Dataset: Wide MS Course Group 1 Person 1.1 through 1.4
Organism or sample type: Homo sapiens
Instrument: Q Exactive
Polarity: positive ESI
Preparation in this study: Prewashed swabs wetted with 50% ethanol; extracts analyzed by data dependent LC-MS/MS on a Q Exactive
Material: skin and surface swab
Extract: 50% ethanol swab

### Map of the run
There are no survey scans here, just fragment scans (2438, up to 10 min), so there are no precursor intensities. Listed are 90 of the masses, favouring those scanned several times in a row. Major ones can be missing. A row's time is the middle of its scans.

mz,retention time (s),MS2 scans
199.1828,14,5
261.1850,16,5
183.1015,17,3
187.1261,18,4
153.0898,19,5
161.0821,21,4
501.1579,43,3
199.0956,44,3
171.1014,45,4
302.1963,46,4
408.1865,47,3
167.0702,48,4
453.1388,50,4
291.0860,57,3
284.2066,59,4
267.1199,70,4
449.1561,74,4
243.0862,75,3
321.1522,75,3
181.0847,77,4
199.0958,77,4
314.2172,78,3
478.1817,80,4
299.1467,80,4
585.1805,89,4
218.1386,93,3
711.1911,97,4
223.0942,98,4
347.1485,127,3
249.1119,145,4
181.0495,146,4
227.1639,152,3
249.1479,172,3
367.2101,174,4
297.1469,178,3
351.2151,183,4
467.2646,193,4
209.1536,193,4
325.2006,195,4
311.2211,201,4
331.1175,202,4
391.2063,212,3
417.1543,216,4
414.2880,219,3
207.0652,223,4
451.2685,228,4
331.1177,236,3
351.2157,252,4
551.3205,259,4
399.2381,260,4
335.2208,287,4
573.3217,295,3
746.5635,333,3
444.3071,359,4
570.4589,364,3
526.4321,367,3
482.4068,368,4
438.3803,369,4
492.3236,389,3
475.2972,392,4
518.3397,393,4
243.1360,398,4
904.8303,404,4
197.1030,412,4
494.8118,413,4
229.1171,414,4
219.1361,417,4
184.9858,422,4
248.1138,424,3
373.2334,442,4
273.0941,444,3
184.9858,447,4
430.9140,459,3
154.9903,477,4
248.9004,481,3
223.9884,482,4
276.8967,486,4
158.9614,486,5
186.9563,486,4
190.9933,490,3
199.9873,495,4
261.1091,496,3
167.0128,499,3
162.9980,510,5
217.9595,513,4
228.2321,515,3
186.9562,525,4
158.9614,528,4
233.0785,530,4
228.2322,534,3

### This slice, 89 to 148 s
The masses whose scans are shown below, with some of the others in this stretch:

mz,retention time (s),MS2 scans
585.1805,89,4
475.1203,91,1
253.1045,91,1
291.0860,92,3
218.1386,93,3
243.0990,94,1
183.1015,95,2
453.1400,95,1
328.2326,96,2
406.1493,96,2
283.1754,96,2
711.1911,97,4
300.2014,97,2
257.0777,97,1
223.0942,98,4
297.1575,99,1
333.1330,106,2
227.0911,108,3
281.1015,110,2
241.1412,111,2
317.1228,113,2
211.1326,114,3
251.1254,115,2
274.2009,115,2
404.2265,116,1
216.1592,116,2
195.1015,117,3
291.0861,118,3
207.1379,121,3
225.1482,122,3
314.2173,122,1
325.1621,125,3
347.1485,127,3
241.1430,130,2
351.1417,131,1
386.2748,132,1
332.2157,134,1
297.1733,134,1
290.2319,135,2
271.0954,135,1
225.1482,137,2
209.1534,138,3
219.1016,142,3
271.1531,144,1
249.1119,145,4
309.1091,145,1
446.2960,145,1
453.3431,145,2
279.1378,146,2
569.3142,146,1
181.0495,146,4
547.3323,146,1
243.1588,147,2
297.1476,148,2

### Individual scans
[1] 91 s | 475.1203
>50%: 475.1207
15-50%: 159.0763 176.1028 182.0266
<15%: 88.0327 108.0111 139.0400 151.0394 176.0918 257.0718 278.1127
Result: Composition C21H24NaO11+; not identified further. Another ion of the same compound would help confirm this.

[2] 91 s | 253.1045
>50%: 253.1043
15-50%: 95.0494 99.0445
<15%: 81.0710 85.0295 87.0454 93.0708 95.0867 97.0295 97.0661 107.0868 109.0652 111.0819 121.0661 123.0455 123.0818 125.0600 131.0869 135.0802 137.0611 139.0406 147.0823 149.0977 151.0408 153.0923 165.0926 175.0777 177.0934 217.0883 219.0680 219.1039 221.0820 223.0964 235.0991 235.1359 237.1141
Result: Tentative composition C11H18NaO5+.

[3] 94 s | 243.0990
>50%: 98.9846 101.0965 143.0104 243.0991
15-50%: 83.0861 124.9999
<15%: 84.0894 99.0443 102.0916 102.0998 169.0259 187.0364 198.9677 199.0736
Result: [M+H]+ of C8H19O6P; best candidate, uncertain: 2-butoxyethyl 2-hydroxyethyl hydrogen phosphate, CCCCOCCOP(=O)(O)OCCO. Class: Organic phosphoric acids and derivatives.
Structure candidates for C8H19O6P [M+H]+, most likely first: 2-butoxyethyl 2-hydroxyethyl hydrogen phosphate, CCCCOCCOP(=O)(O)OCCO: 0.63; other: 0.37
Peaks: 83.0861 C6H11+; 98.9846 H4O4P+; 101.0965 C6H13O+; 124.9999 C2H6O4P+; 143.0104 C2H8O5P+; 187.0364 C4H12O6P+ (C4H8 lost); 199.0736 C6H16O5P+ (C2H4O lost); 243.0991 C8H20O6P+ precursor

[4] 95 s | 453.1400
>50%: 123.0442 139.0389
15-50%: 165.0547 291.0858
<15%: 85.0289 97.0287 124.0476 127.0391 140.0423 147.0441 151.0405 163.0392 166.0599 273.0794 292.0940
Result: Tentatively Catechin 7-O-glucopyranoside, OCC1OC(Oc2cc(O)c3c(c2)OC(c2ccc(O)c(O)c2)C(O)C3)C(O)C(O)C1O or a related isomer (C21H24O11, [M+H]+). Class: Flavonoids.
Peaks: 85.0289 C4H5O2+; 97.0287 C5H5O2+; 123.0442 C7H7O2+; 127.0391 C6H7O3+; 139.0389 C7H7O3+; 147.0441 C9H7O2+; 163.0392 C9H7O3+; 165.0547 C9H9O3+; 291.0858 C15H15O6+

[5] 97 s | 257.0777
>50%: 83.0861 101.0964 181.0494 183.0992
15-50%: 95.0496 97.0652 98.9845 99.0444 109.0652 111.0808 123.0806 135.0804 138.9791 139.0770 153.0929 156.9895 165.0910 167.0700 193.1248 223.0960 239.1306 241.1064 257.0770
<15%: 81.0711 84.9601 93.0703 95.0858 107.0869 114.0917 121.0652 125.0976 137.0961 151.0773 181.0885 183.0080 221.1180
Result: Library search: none. No formula scored well. Low-mass fragments fit 121.0652 C8H9O+, 114.0917 C6H12NO+, 111.0808 C7H11O+, 109.0652 C7H9O+, 101.0964 C6H13O+, 99.0444 C5H7O2+, 97.0652 C6H9O+, 95.0858 C7H11+, 95.0496 C6H7O+, 93.0703 C7H9+, 83.0861 C6H11+.

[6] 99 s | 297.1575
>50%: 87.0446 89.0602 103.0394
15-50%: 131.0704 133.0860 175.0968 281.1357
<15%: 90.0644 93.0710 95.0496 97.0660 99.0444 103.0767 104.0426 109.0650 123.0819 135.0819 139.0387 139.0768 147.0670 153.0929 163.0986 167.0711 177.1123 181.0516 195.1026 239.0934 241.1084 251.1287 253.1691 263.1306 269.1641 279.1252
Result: Likely magnesium adduct ion: MgC17H23NO2+.

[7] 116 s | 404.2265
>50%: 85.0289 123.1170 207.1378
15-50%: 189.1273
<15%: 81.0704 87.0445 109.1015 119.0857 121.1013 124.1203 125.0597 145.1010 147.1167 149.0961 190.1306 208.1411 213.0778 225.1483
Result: Tentatively CC(=O)C=C(O)C1=C(C)CC(OC2OC(CO)C(O)C(O)C2O)CC1(C)C or a related isomer (C19H30O8, [M+NH4]+). Class: Prenol lipids.
Structure candidates for C19H30O8 [M+NH4]+, most likely first: CC(=O)C=C(O)C1=C(C)CC(OC2OC(CO)C(O)C(O)C2O)CC1(C)C: 0.30; CC(=O)C=CC12OC1(C)CC(OC1OC(CO)C(O)C(O)C1O)CC2(C)C: 0.05; Citroside A, CC(=O)C=C=C1C(C)(C)CC(O)CC1(C)OC1OC(CO)C(O)C(O)C1O: 0.04; other: 0.61
Peaks: 81.0704 C6H9+; 85.0289 C4H5O2+; 87.0445 C4H7O2+; 109.1015 C8H13+; 121.1013 C9H13+; 123.1170 C9H15+; 125.0597 C7H9O2+; 145.1010 C11H13+; 147.1167 C11H15+; 149.0961 C10H13O+; 189.1273 C13H17O+; 207.1378 C13H19O2+; 225.1483 C13H21O3+

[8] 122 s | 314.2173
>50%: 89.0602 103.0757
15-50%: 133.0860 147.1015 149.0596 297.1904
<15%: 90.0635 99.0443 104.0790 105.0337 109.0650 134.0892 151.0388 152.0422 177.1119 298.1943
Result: Likely hexaethylene glycol monomethyl ether, COCCOCCOCCOCCOCCOCCO (C13H28O7, [M+NH4]+). Class: Organooxygen compounds.
Structure candidates for C13H28O7 [M+NH4]+, most likely first: hexaethylene glycol monomethyl ether, COCCOCCOCCOCCOCCOCCO: 0.78; other: 0.22
Peaks: 89.0602 C4H9O2+; 99.0443 C5H7O2+; 103.0757 C5H11O2+ (piece *CCOCCOC); 133.0860 C6H13O3+; 147.1015 C7H15O3+ (piece *CCOCCOCCOC); 149.0596 C9H9O2+; 297.1904 C13H29O7+ (NH3 lost)

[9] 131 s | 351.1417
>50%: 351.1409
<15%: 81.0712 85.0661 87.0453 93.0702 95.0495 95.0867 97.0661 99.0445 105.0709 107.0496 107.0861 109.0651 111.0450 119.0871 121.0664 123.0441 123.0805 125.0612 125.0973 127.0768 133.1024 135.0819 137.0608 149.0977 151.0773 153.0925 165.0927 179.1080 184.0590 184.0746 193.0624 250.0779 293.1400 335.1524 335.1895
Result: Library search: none. No formula scored well. Low-mass fragments fit 123.0441 C7H7O2+, 109.0651 C7H9O+, 107.0861 C8H11+, 107.0496 C7H7O+, 99.0445 C5H7O2+, 95.0495 C6H7O+, 93.0702 C7H9+.

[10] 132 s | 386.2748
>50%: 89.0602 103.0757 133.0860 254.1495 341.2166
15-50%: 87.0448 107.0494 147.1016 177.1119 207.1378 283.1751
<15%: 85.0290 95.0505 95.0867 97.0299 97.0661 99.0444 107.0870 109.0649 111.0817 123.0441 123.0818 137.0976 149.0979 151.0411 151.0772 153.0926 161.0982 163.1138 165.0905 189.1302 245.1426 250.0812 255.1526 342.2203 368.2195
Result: Tentative composition C17H40NO8+.
Peaks: 85.0290 C4H5O2+; 87.0448 C4H7O2+; 89.0602 C4H9O2+; 99.0444 C5H7O2+; 103.0757 C5H11O2+; 107.0494 C7H7O+; 109.0649 C7H9O+; 123.0441 C7H7O2+; 133.0860 C6H13O3+; 147.1016 C7H15O3+; 165.0905 C10H13O2+; 177.1119 C8H17O4+; 207.1378 C13H19O2+; 283.1751 C12H27O7+; 341.2166 C15H33O8+ (C2H7N lost)

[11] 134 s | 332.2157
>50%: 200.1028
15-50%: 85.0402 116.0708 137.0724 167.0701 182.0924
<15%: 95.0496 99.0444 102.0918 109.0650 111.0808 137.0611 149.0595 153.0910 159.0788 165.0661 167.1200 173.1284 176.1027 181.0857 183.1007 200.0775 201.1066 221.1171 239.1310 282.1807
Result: Tentative composition C15H30N3O5+. This scan alone may not settle the call.
Peaks: 85.0402 C3H5N2O+; 95.0496 C6H7O+; 99.0444 C5H7O2+; 102.0918 C5H12NO+; 116.0708 C5H10NO2+; 149.0595 C9H9O2+; 165.0661 C8H9N2O2+; 167.0701 C9H11O3+; 173.1284 C8H17N2O2+; 182.0924 C8H12N3O2+; 200.1028 C8H14N3O3+; 282.1807 C14H24N3O3+

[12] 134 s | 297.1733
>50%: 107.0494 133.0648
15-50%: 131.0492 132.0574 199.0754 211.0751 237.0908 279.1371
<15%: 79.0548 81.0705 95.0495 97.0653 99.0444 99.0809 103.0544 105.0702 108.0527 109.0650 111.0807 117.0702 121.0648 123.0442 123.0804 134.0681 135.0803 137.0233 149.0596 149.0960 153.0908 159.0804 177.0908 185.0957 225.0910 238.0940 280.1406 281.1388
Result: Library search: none. No formula scored well. Low-mass fragments fit 121.0648 C8H9O+, 117.0702 C9H9+, 111.0807 C7H11O+, 109.0650 C7H9O+, 107.0494 C7H7O+, 105.0702 C8H9+, 103.0544 C8H7+, 99.0809 C6H11O+, 97.0653 C6H9O+, 95.0495 C6H7O+, 81.0705 C6H9+, 79.0548 C6H7+.

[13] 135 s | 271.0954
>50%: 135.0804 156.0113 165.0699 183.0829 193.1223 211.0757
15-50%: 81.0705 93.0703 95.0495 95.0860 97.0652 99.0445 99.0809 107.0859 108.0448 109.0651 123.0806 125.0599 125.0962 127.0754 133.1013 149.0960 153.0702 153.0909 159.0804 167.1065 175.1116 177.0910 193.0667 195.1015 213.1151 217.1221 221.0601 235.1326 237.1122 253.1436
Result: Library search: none. No formula scored well. Losses from the precursor: C2H4O2 to 211.0757. Low-mass fragments fit 133.1013 C10H13+, 125.0599 C7H9O2+, 109.0651 C7H9O+, 108.0448 C6H6NO+, 107.0859 C8H11+, 99.0809 C6H11O+, 99.0445 C5H7O2+, 97.0652 C6H9O+, 95.0860 C7H11+, 95.0495 C6H7O+, 93.0703 C7H9+, 81.0705 C6H9+.

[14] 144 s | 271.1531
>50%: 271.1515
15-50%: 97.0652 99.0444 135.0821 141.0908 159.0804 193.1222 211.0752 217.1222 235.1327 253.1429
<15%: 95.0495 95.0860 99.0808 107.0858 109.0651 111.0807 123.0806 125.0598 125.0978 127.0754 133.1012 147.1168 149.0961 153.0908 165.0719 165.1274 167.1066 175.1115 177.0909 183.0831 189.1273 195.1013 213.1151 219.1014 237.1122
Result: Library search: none. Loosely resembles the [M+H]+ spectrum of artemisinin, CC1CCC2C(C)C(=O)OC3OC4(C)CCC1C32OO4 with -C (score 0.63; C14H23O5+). Tentative formulas, best first: C14H23O5+ 0.89. Under C14H23O5+: fragment formulas: 253.1429 C14H21O4+, 237.1122 C13H17O4+, 235.1327 C14H19O3+, 219.1014 C13H15O3+, 217.1222 C14H17O2+, 195.1013 C11H15O3+, 193.1222 C12H17O2+, 189.1273 C13H17O+, 177.0909 C11H13O2+, 175.1115 C12H15O+, 167.1066 C10H15O2+, 165.1274 C11H17O+, 159.0804 C11H11O+, 153.0908 C9H13O2+, 149.0961 C10H13O+, 147.1168 C11H15+, 141.0908 C8H13O2+, 133.1012 C10H13+, 127.0754 C7H11O2+, 125.0598 C7H9O2+, 111.0807 C7H11O+, 109.0651 C7H9O+, 107.0858 C8H11+, 99.0808 C6H11O+, 99.0444 C5H7O2+, 97.0652 C6H9O+, 95.0860 C7H11+, 95.0495 C6H7O+. Losses from the precursor: H2O to 253.1429, 2 H2O to 235.1327, 3 H2O to 217.1222.

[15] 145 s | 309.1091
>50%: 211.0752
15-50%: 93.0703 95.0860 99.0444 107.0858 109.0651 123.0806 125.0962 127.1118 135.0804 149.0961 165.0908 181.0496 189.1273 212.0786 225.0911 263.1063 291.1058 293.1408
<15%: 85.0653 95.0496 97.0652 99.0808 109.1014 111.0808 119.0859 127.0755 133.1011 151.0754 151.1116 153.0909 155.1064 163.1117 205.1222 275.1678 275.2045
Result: C14H22KO5+; most likely C14H22O5 as [M+K]+. No structure assigned. Another ion of the same compound would help confirm this.
Peaks: 85.0653 C5H9O+; 93.0703 C7H9+; 95.0496 C6H7O+; 95.0860 C7H11+; 97.0652 C6H9O+; 99.0444 C5H7O2+; 99.0808 C6H11O+; 107.0858 C8H11+; 109.0651 C7H9O+; 109.1014 C8H13+; 111.0808 C7H11O+; 119.0859 C9H11+; 127.0755 C7H11O2+; 127.1118 C8H15O+; 133.1011 C10H13+; 149.0961 C10H13O+; 151.0754 C9H11O2+; 151.1116 C10H15O+; 153.0909 C9H13O2+; 155.1064 C9H15O2+; 163.1117 C11H15O+; 165.0908 C10H13O2+; 181.0496 C9H9O4+; 189.1273 C13H17O+; 205.1222 C13H17O2+

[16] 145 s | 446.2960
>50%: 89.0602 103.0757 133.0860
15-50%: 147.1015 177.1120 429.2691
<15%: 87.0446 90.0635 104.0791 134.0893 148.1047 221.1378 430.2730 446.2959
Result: Likely nonaethylene glycol monomethyl ether, COCCOCCOCCOCCOCCOCCOCCOCCOCCO (C19H40O10, [M+NH4]+). Class: Organooxygen compounds.
Structure candidates for C19H40O10 [M+NH4]+, most likely first: nonaethylene glycol monomethyl ether, COCCOCCOCCOCCOCCOCCOCCOCCOCCO: 0.73; other: 0.27
Peaks: 87.0446 C4H7O2+; 89.0602 C4H9O2+; 103.0757 C5H11O2+ (piece *CCOCCOC); 133.0860 C6H13O3+; 147.1015 C7H15O3+ (piece *CCOCCOCCOC); 177.1120 C8H17O4+; 429.2691 C19H41O10+ (NH3 lost); 446.2959 C19H44NO10+ precursor

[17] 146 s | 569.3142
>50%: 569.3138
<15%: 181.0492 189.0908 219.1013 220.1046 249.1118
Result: Likely dodecaethylene glycol, OCCOCCOCCOCCOCCOCCOCCOCCOCCOCCOCCOCCO (C24H50O13, [M+Na]+). Class: Organooxygen compounds. Another ion of the same compound would help confirm this.
Peaks: 181.0492 C9H9O4+; 189.0908 C12H13O2+; 219.1013 C13H15O3+; 249.1118 C14H17O4+; 569.3138 C24H50NaO13+ precursor

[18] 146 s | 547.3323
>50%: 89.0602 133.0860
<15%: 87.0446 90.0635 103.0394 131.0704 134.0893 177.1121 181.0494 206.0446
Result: Appears at about the same time as scan 17, and the two masses fit one molecule, C24H50O13, as [M+Na]+ there and [M+H]+ here. Likely dodecaethylene glycol, OCCOCCOCCOCCOCCOCCOCCOCCOCCOCCOCCOCCO (C24H50O13, [M+H]+). Class: Organooxygen compounds.
Structure candidates for C24H50O13 [M+H]+, most likely first: dodecaethylene glycol, OCCOCCOCCOCCOCCOCCOCCOCCOCCOCCOCCOCCO: 0.83; other: 0.17
Peaks: 87.0446 C4H7O2+; 89.0602 C4H9O2+ (piece *CCOCCO); 103.0394 C4H7O3+; 133.0860 C6H13O3+ (piece *CCOCCOCCO); 177.1121 C8H17O4+ (piece *CCOCCOCCOCCO); 181.0494 C9H9O4+

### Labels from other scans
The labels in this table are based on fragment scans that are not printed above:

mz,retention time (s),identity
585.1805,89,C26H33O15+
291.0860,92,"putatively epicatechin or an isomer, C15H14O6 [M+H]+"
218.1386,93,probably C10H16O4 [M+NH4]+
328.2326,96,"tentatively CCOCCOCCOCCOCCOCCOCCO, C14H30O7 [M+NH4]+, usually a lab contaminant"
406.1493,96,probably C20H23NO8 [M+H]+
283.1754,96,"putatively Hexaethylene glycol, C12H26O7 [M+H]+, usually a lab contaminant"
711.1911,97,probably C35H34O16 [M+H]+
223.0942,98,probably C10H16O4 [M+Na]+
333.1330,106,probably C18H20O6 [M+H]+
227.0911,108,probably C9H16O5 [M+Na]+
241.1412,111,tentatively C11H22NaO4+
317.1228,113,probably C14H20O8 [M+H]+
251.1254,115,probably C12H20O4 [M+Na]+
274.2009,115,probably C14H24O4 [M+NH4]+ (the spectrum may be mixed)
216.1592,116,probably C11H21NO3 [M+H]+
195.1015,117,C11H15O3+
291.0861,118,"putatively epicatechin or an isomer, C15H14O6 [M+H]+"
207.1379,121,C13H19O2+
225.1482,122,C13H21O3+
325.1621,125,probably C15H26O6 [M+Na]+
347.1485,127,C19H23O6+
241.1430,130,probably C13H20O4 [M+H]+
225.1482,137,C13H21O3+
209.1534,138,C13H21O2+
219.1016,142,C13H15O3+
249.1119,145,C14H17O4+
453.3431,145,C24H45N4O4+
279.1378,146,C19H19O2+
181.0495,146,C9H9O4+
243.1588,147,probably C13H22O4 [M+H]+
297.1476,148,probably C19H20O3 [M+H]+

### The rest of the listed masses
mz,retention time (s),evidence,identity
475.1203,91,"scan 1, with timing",probably [M+Na]+ of the molecule that gives 453.1400 (tentatively Catechin 7-O-glucopyranoside or an isomer)
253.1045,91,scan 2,tentatively C11H18NaO5+
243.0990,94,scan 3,"tentatively 2-butoxyethyl 2-hydroxyethyl hydrogen phosphate, C8H19O6P [M+H]+, usually a lab contaminant"
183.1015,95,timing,probably [M+H-H2O]+ of the molecule that gives 218.1386 (C10H16O4)
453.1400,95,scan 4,"tentatively Catechin 7-O-glucopyranoside or an isomer, C21H24O11 [M+H]+"
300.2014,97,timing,"probably [M+NH4]+ of the molecule that gives 283.1754 (putatively Hexaethylene glycol), usually a lab contaminant"
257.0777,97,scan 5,unassigned
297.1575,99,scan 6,probably a magnesium adduct ion
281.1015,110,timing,probably [M+H-2H2O]+ of the molecule that gives 317.1228 (C14H20O8)
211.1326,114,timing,probably [M+H-H2O]+ of the molecule that gives 251.1254 (C12H20O4)
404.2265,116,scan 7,"tentatively CC(=O)C=C(O)C1=C(C)CC(OC2OC(CO)C(O)C(O)C2O)CC1(C)C or an isomer, C19H30O8 [M+NH4]+"
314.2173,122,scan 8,"likely hexaethylene glycol monomethyl ether, C13H28O7 [M+NH4]+, usually a lab contaminant"
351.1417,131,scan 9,unassigned
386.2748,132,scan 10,tentatively C17H40NO8+
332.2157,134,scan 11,tentatively C15H30N3O5+
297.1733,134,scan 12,unassigned
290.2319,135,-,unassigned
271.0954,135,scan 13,unassigned
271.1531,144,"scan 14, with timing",probably [M+H]+ of the molecule that gives 309.1091 (C14H22O5)
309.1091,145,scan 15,probably C14H22O5 [M+K]+
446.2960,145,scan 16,"likely nonaethylene glycol monomethyl ether, C19H40O10 [M+NH4]+, usually a lab contaminant"
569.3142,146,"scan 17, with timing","probably [M+Na]+ of the molecule that gives 547.3323 (likely dodecaethylene glycol), usually a lab contaminant"
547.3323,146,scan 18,"likely dodecaethylene glycol, C24H50O13 [M+H]+, usually a lab contaminant"

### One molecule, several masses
- At 93 s, 2 masses probably come from one molecule, C10H16O4: 218.1386 [M+NH4]+ and 183.1015 [M+H-H2O]+.
- At 95 s, 2 masses probably come from one molecule, tentatively Catechin 7-O-glucopyranoside or an isomer (C21H24O11): 453.1400 [M+H]+ and 475.1203 [M+Na]+.
- At 96 s, 2 masses probably come from one molecule, putatively Hexaethylene glycol (C12H26O7), usually a lab contaminant: 283.1754 [M+H]+ and 300.2014 [M+NH4]+.
- At 113 s, 2 masses probably come from one molecule, C14H20O8: 317.1228 [M+H]+ and 281.1015 [M+H-2H2O]+.
- At 115 s, 2 masses probably come from one molecule, C12H20O4: 251.1254 [M+Na]+ and 211.1326 [M+H-H2O]+.
- At 145 s, 2 masses probably come from one molecule, C14H22O5: 309.1091 [M+K]+ and 271.1531 [M+H]+.
- At 146 s, 2 masses probably come from one molecule, likely dodecaethylene glycol (C24H50O13), usually a lab contaminant: 547.3323 [M+H]+ and 569.3142 [M+Na]+.